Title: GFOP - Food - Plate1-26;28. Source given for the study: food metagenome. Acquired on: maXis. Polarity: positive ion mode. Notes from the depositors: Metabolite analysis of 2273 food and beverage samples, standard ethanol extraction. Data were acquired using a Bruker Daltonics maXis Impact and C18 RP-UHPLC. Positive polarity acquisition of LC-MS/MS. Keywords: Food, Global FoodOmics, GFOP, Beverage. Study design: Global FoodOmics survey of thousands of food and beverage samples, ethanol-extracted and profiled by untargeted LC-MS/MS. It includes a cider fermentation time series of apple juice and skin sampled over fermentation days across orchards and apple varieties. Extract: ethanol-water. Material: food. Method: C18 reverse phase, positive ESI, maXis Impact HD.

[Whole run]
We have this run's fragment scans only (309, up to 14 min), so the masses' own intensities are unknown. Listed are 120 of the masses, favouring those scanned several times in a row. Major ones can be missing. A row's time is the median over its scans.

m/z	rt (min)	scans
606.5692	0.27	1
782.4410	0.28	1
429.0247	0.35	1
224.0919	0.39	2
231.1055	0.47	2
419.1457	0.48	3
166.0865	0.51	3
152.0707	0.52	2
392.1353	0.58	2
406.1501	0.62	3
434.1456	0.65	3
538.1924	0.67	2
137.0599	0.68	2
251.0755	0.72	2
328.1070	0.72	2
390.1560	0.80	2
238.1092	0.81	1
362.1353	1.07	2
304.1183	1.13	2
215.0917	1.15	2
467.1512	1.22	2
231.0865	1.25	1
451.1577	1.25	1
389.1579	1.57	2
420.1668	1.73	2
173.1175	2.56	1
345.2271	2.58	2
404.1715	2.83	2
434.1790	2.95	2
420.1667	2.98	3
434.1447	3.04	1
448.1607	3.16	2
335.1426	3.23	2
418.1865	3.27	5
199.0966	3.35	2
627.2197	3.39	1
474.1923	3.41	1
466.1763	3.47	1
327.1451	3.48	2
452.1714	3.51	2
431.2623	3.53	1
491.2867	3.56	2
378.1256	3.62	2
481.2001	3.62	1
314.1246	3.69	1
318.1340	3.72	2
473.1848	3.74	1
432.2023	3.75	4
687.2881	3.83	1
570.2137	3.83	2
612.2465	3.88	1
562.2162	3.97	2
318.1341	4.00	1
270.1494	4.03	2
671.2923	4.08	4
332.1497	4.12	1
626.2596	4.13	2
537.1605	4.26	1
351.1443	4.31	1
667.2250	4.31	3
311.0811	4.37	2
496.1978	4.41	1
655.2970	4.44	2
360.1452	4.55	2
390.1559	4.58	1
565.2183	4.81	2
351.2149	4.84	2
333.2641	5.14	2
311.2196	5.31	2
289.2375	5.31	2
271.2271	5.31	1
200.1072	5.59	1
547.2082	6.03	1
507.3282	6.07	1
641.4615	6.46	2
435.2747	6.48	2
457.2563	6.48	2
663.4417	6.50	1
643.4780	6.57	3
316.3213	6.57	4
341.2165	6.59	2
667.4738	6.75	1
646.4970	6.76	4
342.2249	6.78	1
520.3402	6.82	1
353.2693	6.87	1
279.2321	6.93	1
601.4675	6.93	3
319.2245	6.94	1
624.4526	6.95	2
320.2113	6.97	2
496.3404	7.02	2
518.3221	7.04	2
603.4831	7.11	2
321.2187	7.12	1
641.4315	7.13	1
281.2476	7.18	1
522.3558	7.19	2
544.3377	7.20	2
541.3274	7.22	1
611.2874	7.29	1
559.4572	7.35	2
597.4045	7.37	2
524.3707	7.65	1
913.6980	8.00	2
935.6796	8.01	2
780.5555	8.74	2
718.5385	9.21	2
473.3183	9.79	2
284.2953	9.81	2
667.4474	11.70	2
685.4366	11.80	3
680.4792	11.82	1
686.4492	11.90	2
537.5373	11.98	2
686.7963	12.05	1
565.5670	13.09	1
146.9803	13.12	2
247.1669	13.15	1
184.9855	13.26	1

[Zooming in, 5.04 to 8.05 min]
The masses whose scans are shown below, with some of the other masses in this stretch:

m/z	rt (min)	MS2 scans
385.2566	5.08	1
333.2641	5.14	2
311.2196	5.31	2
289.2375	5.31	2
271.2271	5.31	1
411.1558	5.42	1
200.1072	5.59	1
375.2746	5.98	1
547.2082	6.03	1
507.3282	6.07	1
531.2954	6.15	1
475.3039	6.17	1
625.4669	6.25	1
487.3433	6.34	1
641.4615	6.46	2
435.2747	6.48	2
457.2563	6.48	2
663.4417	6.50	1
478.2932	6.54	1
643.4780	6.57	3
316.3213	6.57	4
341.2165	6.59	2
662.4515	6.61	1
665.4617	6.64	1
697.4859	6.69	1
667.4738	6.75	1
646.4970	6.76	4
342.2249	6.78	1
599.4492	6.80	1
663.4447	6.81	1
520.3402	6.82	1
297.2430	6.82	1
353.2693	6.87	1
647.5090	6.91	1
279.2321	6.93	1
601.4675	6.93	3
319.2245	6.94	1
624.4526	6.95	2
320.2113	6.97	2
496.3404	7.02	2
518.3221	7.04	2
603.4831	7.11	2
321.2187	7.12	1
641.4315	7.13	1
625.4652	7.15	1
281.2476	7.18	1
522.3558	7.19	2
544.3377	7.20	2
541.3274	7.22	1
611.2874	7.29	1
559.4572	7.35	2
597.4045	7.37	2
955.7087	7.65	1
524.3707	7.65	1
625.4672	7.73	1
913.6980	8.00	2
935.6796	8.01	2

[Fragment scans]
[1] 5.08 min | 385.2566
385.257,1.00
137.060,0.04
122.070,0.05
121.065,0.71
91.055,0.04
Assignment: By mass alone: 137.060 C8H9O2+, 121.065 C8H9O+. No formula scored well. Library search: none.

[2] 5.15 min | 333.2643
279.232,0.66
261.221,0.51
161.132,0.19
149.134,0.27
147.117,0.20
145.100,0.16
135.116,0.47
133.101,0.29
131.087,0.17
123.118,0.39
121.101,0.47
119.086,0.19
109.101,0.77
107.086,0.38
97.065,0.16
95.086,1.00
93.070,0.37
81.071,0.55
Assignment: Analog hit: 8-hydroxy-8-(3-octyloxiran-2-yl)octanoic acid | CCCCCCCCC1OC1C(O)CCCCCCC(=O)O | [M+H]+ | delta +18.0106 | +H2O. That gives C18H37O5+. Probably water added: a hydrated form, or a less dehydrated ion of the same compound; the site is not known. The scaffold is a hypothesis.
Fragment ions:
- 279.232 C18H31O2+ (loss of 3 H2O)
- 261.221 C18H29O+
- 161.132 C12H17+
- 149.134 C11H17+
- 147.117 C11H15+
- 135.116 C10H15+
- 131.087 C10H11+
- 123.118 C9H15+
- 121.101 C9H13+
- 119.086 C9H11+
- 109.101 C8H13+
- 107.086 C8H11+
- 97.065 C6H9O+
- 95.086 C7H11+
- 93.070 C7H9+
- 81.071 C6H9+

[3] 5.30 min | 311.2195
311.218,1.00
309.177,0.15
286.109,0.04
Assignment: The ion is C16H32NaO4+. Another ion of the same compound would help confirm this.

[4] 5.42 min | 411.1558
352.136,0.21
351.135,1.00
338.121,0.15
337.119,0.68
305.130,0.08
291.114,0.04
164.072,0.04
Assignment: Likely formula C22H22N2O6 ([M+H]+, ion C22H23N2O6+).
Fragment ions:
- 351.135 C20H19N2O4+ (loss of C2H4O2)
- 337.119 C19H17N2O4+ (loss of C3H6O2)
- 305.130 C19H17N2O2+ (loss of C3H6O4)
- 291.114 C18H15N2O2+ (loss of C4H8O4)

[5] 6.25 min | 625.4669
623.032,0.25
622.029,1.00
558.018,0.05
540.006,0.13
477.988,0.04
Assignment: Ion formula probably C36H65O8+. Another ion of the same compound would help confirm this. Some main peaks are unassigned, so the spectrum may be mixed.

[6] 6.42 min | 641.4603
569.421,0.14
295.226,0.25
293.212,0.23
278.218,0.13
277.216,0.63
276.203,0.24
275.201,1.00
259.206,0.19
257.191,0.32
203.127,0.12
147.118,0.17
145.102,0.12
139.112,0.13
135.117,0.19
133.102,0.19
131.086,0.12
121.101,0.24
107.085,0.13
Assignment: By mass alone: 145.102 C11H13+, 139.112 C9H15O+, 135.117 C10H15+, 133.102 C10H13+, 131.086 C10H11+, 121.101 C9H13+. No formula scored well. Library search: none.

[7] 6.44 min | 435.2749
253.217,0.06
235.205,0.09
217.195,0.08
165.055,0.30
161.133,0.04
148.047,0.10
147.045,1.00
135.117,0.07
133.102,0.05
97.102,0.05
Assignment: Likely formula C25H38O6 ([M+H]+, ion C25H39O6+).
Fragment ions:
- 253.217 C16H29O2+ (loss of C9H10O4)
- 235.205 C16H27O+
- 217.195 C16H25+
- 165.055 C9H9O3+
- 161.133 C12H17+
- 147.045 C9H7O2+
- 135.117 C10H15+
- 133.102 C10H13+
- 97.102 C7H13+

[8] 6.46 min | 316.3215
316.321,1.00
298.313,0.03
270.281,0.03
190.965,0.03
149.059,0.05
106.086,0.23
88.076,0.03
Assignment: The ion is C19H42NO2+.

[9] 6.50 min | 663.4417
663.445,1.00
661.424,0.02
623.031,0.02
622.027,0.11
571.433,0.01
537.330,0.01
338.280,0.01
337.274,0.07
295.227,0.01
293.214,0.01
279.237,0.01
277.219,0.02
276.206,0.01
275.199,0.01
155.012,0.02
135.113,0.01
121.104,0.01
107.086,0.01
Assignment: By mass alone: 135.113 C5H15N2O2+, 107.086 C8H11+. No formula scored well. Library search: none.

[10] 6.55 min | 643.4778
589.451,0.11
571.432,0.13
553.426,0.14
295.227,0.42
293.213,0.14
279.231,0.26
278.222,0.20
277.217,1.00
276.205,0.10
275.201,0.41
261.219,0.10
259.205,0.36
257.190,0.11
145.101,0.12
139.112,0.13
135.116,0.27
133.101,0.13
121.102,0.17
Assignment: Ion formula probably C36H67O9+.
Fragment ions:
- 553.426 C36H57O4+
- 295.227 C18H31O3+
- 277.217 C18H29O2+
- 275.201 C18H27O2+
- 259.205 C18H27O+
- 257.190 C18H25O+
- 145.101 C11H13+
- 139.112 C9H15O+
- 135.116 C10H15+
- 133.101 C10H13+
- 121.102 C9H13+

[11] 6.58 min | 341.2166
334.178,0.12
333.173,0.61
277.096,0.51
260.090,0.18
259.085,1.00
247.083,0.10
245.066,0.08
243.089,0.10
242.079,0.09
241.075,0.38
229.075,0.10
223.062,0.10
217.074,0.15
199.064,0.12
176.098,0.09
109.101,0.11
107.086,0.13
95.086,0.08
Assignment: Ion formula probably C15H33O8+. This spectrum alone may not be enough to confirm it. Some main peaks are unassigned, so the spectrum may be mixed.

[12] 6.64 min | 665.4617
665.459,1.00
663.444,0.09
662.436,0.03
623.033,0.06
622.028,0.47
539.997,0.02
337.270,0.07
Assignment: Ion formula probably C36H66NaO9+. Another ion of the same compound would help confirm this.

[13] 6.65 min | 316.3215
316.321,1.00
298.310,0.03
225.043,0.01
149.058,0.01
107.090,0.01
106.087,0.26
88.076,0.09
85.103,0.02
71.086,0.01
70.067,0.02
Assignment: The ion is C19H42NO2+.
Fragment ions:
- 316.321 C19H42NO2+ (precursor)
- 298.310 C19H40NO+ (loss of H2O)
- 71.086 C5H11+

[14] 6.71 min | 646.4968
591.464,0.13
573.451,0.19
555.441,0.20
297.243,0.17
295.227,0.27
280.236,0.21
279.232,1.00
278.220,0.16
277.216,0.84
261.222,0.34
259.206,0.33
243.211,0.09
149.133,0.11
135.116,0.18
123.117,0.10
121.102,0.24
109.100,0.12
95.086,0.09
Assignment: By mass alone: 149.133 C11H17+, 123.117 C9H15+, 121.102 C9H13+, 95.086 C7H11+. No formula scored well. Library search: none.

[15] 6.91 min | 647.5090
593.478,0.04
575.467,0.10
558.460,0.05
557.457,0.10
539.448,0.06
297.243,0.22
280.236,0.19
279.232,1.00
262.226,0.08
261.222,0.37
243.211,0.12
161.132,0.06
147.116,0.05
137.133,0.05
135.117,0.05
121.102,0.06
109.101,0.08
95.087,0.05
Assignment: Ion formula probably C36H71O9+.
Fragment ions:
- 593.478 C36H65O6+ (loss of 3 H2O)
- 575.467 C36H63O5+
- 557.457 C36H61O4+
- 297.243 C18H33O3+
- 279.232 C18H31O2+
- 261.222 C18H29O+
- 243.211 C18H27+
- 147.116 C11H15+
- 137.133 C10H17+
- 135.117 C10H15+
- 121.102 C9H13+
- 109.101 C8H13+

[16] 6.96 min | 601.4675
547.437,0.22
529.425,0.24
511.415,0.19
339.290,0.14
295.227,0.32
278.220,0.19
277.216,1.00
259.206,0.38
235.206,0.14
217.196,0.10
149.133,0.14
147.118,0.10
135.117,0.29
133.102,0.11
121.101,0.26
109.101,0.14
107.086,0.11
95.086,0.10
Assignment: Likely formula C34H64O8 ([M+H]+, ion C34H65O8+).
Fragment ions:
- 547.437 C34H59O5+ (loss of 3 H2O)
- 529.425 C34H57O4+
- 511.415 C34H55O3+
- 339.290 C21H39O3+
- 295.227 C18H31O3+
- 277.216 C18H29O2+
- 259.206 C18H27O+
- 235.206 C16H27O+
- 217.196 C16H25+
- 149.133 C11H17+
- 147.118 C11H15+
- 135.117 C10H15+
- 133.102 C10H13+
- 121.101 C9H13+
- 109.101 C8H13+
- 107.086 C8H11+
- 95.086 C7H11+

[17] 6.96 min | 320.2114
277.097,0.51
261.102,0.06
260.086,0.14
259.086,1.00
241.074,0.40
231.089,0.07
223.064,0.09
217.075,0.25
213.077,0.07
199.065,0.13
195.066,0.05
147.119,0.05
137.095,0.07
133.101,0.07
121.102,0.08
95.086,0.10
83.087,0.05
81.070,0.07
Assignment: By mass alone: 133.101 C10H13+, 95.086 C7H11+, 81.070 C6H9+. No formula scored well. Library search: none.

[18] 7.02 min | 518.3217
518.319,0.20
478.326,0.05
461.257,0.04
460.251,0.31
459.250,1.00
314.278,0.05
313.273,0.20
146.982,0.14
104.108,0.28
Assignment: Lipid LPC 16:0 (C24H50NO7P, [M+Na]+); chains and positions are not fixed.
Fragment ions:
- 518.319 C24H50NNaO7P+ (precursor)
- 459.250 C21H41NaO7P+ (loss of C3H9N)
- 313.273 C19H37O3+
- 146.982 C2H5NaO4P+
- 104.108 C5H14NO+

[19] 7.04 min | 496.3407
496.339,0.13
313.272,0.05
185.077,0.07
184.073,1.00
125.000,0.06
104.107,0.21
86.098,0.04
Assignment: Comes out with scan 18, and together they fit one molecule, C24H50NO7P, as [M+Na]+ there and [M+H]+ here. LPC 16:0, C24H50NO7P, [M+H]+; lysophosphatidylcholine by its class-specific fragments.
Fragment ions:
- 496.339 C24H51NO7P+ (precursor)
- 184.073 C5H15NO4P+
- 125.000 C2H6O4P+
- 104.107 C5H14NO+

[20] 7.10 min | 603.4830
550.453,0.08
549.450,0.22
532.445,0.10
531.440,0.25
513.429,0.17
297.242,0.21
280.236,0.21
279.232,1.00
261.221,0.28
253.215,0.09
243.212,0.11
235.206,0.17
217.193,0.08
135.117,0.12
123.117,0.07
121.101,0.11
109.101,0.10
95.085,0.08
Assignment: Likely formula C34H66O8 ([M+H]+, ion C34H67O8+).
Fragment ions:
- 549.450 C34H61O5+ (loss of 3 H2O)
- 531.440 C34H59O4+
- 513.429 C34H57O3+
- 297.242 C18H33O3+
- 279.232 C18H31O2+
- 261.221 C18H29O+
- 243.212 C18H27+
- 235.206 C16H27O+
- 135.117 C10H15+
- 123.117 C9H15+
- 121.101 C9H13+
- 109.101 C8H13+
- 95.085 C7H11+

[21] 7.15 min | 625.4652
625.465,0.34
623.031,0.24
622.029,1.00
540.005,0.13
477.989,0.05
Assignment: Elutes with scan 20, and together they fit one molecule, C34H66O8, as [M+H]+ there and [M+Na]+ here. The ion is then C34H66NaO8+.

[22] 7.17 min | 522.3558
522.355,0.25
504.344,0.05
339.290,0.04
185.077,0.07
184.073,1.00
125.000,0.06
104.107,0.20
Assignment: Lipid: LPC 18:1 (C26H52NO7P, [M+H]+). The chain is known only by its carbons and double bonds.
Fragment ions:
- 522.355 C26H53NO7P+ (precursor)
- 504.344 C26H51NO6P+ (loss of H2O)
- 339.290 C21H39O3+ (loss of C5H14NO4P)
- 184.073 C5H15NO4P+
- 125.000 C2H6O4P+
- 104.107 C5H14NO+

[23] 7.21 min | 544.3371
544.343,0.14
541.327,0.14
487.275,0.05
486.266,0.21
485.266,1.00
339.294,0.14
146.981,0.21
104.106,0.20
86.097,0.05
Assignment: Appears at about the same time as scan 22, and together they fit one molecule, C26H52NO7P, as [M+H]+ there and [M+Na]+ here. The ion is then C26H52NNaO7P+.
Fragment ions:
- 544.343 C26H52NNaO7P+ (precursor)
- 485.266 C23H43NaO7P+ (loss of C3H9N)
- 339.294 C24H37N+•
- 104.106 C5H14NO+
- 86.097 C5H12N+

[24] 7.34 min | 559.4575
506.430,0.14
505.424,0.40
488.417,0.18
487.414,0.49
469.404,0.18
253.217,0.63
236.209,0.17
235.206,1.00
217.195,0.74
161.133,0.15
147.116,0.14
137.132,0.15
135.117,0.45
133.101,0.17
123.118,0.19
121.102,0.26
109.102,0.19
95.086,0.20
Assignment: Likely formula C32H62O7 ([M+H]+, ion C32H63O7+).
Possible structures for C32H62O7 [M+H]+ (probability):
- O=C(O)CCCCCCCCC(O)CCCCCCOC(=O)CCCCCCCCC(O)CCCCCCO 0.17
- O=C(O)CCCCCCCCC(CCCCCCO)OC(=O)CCCCCCCCC(O)CCCCCCO 0.06
- not listed 0.77
Fragment ions:
- 505.424 C32H57O4+ (loss of 3 H2O)
- 487.414 C32H55O3+
- 469.404 C32H53O2+
- 253.217 C16H29O2+
- 235.206 C16H27O+
- 217.195 C16H25+
- 161.133 C12H17+
- 147.116 C11H15+
- 137.132 C10H17+
- 135.117 C10H15+
- 133.101 C10H13+
- 123.118 C9H15+
- 121.102 C9H13+
- 109.102 C8H13+
- 95.086 C7H11+

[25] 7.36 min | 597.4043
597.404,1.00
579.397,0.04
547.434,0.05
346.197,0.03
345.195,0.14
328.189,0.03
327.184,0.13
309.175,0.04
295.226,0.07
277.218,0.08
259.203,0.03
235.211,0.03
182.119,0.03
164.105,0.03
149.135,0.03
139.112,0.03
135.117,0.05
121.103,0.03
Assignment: By mass alone: 139.112 C9H15O+, 135.117 C10H15+. No formula scored well. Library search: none.

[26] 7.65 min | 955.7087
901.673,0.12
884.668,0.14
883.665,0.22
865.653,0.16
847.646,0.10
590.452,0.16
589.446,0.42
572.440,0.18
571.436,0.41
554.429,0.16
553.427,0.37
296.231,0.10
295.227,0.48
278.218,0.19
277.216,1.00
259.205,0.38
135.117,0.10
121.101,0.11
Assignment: By mass alone: 135.117 C10H15+, 121.101 C9H13+. No formula scored well. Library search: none.

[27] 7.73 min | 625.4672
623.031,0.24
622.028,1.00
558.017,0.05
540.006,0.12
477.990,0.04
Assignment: Ion formula probably C36H65O8+. Another ion of the same compound would help confirm this. Some main peaks are unassigned, so the spectrum may be mixed.

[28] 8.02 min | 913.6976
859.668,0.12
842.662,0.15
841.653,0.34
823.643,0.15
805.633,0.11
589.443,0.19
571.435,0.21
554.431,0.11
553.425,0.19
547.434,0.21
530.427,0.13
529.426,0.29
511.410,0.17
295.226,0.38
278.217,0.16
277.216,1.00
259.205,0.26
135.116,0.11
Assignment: Losses from the precursor: 3 H2O to 859.668. No formula scored well. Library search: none.

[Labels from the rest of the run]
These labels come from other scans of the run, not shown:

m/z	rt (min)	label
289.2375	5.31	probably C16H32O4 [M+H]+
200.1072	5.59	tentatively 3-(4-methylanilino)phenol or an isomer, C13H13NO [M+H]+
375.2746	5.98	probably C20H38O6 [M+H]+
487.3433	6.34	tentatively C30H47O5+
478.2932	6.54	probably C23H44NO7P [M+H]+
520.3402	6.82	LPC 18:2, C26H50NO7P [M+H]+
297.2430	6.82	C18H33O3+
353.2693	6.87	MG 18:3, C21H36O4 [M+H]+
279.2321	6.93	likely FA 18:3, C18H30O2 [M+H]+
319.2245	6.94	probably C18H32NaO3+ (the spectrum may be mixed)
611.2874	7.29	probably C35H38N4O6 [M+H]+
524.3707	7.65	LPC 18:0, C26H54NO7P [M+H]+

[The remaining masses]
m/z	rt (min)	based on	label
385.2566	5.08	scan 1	unknown
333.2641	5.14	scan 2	C18H37O5+
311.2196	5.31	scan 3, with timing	probably [M+Na]+ of the molecule that gives 289.2375 (C16H32O4)
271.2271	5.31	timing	probably [M+H-H2O]+ of the molecule that gives 289.2375 (C16H32O4)
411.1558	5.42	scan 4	probably C22H22N2O6 [M+H]+
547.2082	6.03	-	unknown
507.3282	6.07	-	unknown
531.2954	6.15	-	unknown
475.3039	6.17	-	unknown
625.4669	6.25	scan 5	tentatively C36H65O8+ (the spectrum may be mixed)
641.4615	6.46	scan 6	unknown
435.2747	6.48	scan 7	probably C25H38O6 [M+H]+
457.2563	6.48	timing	probably [M+Na]+ of the molecule that gives 435.2747 (C25H38O6)
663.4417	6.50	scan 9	unknown
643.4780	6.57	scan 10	tentatively C36H67O9+
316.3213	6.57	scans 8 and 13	C19H42NO2+
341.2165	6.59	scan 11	tentatively C15H33O8+ (the spectrum may be mixed)
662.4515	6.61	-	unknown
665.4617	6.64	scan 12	tentatively C36H66NaO9+
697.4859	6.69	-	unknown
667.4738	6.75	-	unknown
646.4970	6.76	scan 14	unknown
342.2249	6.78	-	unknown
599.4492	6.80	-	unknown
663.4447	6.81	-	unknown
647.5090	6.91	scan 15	tentatively C36H71O9+
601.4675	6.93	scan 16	probably C34H64O8 [M+H]+
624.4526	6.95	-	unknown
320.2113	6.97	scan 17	unknown
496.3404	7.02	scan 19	LPC 16:0, C24H50NO7P [M+H]+
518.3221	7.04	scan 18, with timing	probably [M+Na]+ of the molecule that gives 496.3404 (LPC 16:0)
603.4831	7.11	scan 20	probably C34H66O8 [M+H]+
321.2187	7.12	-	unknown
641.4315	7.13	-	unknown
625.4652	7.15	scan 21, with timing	probably [M+Na]+ of the molecule that gives 603.4831 (C34H66O8)
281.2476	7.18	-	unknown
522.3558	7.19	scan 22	LPC 18:1, C26H52NO7P [M+H]+
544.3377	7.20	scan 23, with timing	probably [M+Na]+ of the molecule that gives 522.3558 (LPC 18:1)
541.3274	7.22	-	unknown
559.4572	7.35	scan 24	probably C32H62O7 [M+H]+
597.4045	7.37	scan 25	unknown
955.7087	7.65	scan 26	unknown
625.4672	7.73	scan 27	tentatively C36H65O8+ (the spectrum may be mixed)
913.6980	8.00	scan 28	unknown
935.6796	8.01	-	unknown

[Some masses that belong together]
- At 5.31 min, 3 masses probably come from one molecule, C16H32O4: 289.2375 [M+H]+, 311.2196 [M+Na]+ and 271.2271 [M+H-H2O]+.
- At 6.48 min, 2 masses probably come from one molecule, C25H38O6: 435.2747 [M+H]+ and 457.2563 [M+Na]+.
- At 7.02 min, 2 masses probably come from one molecule, LPC 16:0 (C24H50NO7P): 496.3404 [M+H]+ and 518.3221 [M+Na]+.
- At 7.11 min, 2 masses probably come from one molecule, C34H66O8: 603.4831 [M+H]+ and 625.4652 [M+Na]+.
- At 7.19 min, 2 masses probably come from one molecule, LPC 18:1 (C26H52NO7P): 522.3558 [M+H]+ and 544.3377 [M+Na]+.